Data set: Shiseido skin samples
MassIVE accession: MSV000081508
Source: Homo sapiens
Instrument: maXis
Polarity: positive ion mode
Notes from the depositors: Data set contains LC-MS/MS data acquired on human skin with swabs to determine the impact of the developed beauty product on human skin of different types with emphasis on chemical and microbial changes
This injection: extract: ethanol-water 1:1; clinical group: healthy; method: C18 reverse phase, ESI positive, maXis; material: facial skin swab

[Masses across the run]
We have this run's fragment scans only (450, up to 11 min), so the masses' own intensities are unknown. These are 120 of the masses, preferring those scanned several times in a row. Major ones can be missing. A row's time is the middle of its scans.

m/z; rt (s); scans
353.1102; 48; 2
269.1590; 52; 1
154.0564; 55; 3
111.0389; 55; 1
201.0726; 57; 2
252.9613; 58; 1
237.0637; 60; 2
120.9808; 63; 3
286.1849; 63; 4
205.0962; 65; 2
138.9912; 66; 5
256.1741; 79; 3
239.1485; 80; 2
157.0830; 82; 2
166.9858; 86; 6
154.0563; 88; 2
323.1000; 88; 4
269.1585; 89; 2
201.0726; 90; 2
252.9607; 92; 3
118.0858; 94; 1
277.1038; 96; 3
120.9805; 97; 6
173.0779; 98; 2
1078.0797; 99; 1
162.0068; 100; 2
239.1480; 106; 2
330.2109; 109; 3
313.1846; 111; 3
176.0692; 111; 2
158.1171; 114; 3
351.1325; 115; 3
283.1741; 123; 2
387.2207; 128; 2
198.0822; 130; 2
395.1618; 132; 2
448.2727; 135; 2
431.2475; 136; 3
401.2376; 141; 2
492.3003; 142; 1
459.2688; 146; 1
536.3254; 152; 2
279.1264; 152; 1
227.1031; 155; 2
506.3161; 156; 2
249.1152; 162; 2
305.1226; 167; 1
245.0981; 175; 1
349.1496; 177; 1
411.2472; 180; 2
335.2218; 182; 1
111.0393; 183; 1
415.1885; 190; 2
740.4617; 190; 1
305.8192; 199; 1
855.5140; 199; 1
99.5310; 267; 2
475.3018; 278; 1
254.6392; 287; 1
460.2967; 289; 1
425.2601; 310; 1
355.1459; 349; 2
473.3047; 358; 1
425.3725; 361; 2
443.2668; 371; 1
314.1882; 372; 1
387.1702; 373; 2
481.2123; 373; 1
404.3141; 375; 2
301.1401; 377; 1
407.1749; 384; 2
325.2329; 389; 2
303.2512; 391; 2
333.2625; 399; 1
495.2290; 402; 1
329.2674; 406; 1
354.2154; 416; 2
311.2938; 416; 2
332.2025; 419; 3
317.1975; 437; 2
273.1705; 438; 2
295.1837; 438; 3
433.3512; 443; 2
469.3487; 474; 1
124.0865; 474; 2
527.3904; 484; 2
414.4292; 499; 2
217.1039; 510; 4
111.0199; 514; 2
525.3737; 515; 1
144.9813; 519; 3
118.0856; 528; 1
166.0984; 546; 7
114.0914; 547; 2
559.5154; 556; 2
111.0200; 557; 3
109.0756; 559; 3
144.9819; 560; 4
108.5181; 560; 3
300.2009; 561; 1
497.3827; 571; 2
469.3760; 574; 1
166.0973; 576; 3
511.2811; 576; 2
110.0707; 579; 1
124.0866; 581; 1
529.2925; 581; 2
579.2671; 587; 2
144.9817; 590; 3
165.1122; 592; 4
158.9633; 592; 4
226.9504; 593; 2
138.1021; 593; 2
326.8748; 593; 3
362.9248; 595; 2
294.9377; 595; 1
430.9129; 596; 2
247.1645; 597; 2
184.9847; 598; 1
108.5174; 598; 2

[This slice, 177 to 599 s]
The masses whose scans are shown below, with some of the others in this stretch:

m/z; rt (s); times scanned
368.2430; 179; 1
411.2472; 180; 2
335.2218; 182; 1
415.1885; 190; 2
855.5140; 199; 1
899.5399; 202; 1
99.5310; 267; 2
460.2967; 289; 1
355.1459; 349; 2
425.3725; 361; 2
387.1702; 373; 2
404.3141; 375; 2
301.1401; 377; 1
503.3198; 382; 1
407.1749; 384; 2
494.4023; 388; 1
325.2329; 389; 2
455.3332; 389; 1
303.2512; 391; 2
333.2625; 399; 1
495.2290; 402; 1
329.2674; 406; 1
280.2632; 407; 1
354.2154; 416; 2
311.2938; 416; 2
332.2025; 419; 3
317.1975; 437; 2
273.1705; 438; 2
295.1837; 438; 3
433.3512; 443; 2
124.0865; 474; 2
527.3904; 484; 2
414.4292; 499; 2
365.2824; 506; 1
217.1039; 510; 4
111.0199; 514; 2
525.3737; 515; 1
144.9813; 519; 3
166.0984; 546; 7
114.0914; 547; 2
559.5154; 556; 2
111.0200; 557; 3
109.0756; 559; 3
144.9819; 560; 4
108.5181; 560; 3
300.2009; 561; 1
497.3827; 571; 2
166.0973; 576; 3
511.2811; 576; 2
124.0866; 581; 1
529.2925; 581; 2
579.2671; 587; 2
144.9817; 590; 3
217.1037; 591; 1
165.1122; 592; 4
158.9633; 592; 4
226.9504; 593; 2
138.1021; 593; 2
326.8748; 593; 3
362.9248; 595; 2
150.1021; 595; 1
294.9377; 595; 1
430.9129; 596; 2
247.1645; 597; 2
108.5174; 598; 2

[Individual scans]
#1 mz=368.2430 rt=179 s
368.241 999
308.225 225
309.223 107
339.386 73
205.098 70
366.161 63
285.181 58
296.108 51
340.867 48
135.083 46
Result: Tentative composition C20H34NO5+.

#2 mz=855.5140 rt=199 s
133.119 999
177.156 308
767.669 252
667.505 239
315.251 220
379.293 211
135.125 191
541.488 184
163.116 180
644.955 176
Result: Tentative composition C38H79O20+. A better scan would help confirm this.

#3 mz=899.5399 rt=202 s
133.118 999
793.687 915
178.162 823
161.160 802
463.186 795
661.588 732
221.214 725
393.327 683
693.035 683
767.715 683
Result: Tentative composition C40H83O21+. This ion alone may not settle the call. Some main peaks are unassigned, so the spectrum may be mixed.

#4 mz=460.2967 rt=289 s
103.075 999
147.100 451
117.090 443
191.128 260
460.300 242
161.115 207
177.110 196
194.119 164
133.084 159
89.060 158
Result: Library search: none. Formula: undetermined. Low-mass fragments fit 89.060 C4H9O2+.

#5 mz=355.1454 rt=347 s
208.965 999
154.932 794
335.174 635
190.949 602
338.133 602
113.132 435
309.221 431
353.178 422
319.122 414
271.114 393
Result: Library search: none. Formula: undetermined. Mass differences fit 2 H2O to 319.122. Low-mass fragments fit 113.132 C8H17+.

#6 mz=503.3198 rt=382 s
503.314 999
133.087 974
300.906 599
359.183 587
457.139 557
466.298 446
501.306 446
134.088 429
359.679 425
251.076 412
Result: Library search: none. Formula: undetermined.

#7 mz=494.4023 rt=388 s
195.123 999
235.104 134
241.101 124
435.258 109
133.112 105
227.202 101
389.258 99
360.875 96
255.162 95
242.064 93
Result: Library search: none. Candidate ion formulas, none certain: C26H56NO7+ 0.08.

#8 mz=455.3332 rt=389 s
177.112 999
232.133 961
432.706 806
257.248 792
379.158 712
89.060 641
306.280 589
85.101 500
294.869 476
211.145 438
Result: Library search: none. Formula: undetermined. Low-mass fragments fit 89.060 C4H9O2+, 85.101 C6H13+.

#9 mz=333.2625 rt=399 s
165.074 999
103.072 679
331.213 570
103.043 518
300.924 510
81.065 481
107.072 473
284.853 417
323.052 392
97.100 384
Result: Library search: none. Formula: undetermined. Low-mass fragments fit 97.100 C7H13+.

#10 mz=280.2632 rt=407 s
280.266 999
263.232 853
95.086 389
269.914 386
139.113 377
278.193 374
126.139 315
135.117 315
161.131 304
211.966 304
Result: Tentative composition C18H34NO+.

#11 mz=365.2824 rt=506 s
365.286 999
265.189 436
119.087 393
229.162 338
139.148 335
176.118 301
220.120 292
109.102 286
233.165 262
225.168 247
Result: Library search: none. Formula: undetermined. Low-mass fragments fit 139.148 C10H19+.

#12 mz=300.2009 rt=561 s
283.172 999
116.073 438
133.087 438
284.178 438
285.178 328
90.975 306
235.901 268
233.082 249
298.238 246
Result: Tentative composition C12H30NO7+. A better scan would help confirm this.

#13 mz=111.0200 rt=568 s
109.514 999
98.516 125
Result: Tentative composition C2H8O3P+. A better scan would help confirm this.

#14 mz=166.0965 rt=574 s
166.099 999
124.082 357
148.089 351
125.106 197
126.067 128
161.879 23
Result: Tentative composition C8H12N3O+. A better scan would help confirm this.

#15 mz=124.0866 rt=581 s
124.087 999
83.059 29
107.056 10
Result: Composition C6H10N3+; not identified further. A better scan would help confirm this.

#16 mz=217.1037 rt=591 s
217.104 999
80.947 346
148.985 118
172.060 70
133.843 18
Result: Reads as inorganic or metal-containing ion. A better scan would help confirm this.

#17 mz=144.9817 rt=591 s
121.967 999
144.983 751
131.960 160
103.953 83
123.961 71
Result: Reads as inorganic or metal-containing ion.

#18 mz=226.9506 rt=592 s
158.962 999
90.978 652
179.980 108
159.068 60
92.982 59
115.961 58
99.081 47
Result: Reads as salt cluster ion. A better scan would help confirm this.

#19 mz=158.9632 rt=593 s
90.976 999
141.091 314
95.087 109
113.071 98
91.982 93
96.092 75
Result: Reads as salt cluster ion.

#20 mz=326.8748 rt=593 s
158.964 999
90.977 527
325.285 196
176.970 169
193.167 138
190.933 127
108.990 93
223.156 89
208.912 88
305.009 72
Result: Probably not a sample metabolite as such: salt cluster ion, C2H4O4Cl2F3Na3K+. A better scan would help confirm this.

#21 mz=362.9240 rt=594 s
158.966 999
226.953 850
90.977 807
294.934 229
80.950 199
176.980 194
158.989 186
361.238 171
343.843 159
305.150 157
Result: Reads as salt cluster ion.

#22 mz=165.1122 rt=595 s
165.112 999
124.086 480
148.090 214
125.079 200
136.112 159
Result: Composition C8H13N4+; not identified further. A better scan would help confirm this.

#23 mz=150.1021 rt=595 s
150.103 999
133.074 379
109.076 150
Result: Composition C8H12N3+; not identified further. A better scan would help confirm this.

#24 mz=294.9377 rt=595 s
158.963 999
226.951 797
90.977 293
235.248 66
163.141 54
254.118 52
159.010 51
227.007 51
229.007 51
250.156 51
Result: Reads as salt cluster ion.

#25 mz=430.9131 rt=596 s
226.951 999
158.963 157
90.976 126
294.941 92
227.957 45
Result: Reads as salt cluster ion.

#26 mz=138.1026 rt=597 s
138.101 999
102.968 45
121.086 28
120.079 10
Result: Tentative composition C7H12N3+.

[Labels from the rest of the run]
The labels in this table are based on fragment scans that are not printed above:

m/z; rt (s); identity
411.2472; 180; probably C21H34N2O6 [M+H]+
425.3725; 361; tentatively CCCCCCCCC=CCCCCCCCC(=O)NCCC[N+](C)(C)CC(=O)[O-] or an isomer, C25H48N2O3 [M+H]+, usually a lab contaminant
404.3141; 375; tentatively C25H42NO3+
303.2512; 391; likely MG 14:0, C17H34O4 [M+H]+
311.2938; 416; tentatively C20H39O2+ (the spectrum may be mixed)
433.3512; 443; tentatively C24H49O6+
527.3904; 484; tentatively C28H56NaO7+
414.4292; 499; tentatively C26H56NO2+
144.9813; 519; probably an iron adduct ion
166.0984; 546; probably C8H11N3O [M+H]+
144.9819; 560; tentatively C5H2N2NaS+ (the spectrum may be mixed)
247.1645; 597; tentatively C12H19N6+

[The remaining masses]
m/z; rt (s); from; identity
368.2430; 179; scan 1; tentatively C20H34NO5+
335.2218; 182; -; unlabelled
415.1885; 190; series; likely a PEG-type polymer or detergent, one of a series 44.026 Da apart in neutral mass
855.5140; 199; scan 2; tentatively C38H79O20+
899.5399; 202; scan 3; tentatively C40H83O21+ (the spectrum may be mixed)
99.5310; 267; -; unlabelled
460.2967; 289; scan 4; unlabelled
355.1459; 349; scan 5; unlabelled
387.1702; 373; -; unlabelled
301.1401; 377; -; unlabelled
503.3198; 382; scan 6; unlabelled
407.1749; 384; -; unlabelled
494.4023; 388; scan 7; unlabelled
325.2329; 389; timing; probably [M+Na]+ of the molecule that gives 303.2512 (likely MG 14:0)
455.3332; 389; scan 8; unlabelled
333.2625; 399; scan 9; unlabelled
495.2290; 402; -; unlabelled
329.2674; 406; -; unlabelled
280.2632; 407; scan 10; tentatively C18H34NO+
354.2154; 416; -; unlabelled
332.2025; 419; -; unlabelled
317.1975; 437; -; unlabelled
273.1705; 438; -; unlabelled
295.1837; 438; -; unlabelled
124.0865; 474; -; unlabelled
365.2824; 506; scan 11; unlabelled
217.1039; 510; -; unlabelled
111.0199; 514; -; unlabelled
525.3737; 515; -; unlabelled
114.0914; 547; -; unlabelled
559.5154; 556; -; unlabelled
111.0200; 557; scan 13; tentatively C2H8O3P+
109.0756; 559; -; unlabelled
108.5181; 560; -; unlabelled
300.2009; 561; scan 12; tentatively C12H30NO7+
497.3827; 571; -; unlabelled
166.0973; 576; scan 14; tentatively C8H12N3O+
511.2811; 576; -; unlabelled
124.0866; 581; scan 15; probably C6H10N3+
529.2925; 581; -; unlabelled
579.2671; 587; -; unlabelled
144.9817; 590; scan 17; probably an inorganic or metal-containing ion
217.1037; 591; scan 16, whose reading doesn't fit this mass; unlabelled
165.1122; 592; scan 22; probably C8H13N4+
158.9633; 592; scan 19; probably a salt cluster ion
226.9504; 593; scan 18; probably a salt cluster ion
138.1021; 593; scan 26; tentatively C7H12N3+
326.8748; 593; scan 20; probably a salt cluster ion
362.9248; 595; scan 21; probably a salt cluster ion
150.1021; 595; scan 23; probably C8H12N3+
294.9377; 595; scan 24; probably a salt cluster ion
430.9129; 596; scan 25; probably a salt cluster ion
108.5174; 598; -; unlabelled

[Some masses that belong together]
- At 391 s, 2 masses probably come from one molecule, likely MG 14:0 (C17H34O4): 303.2512 [M+H]+ and 325.2329 [M+Na]+.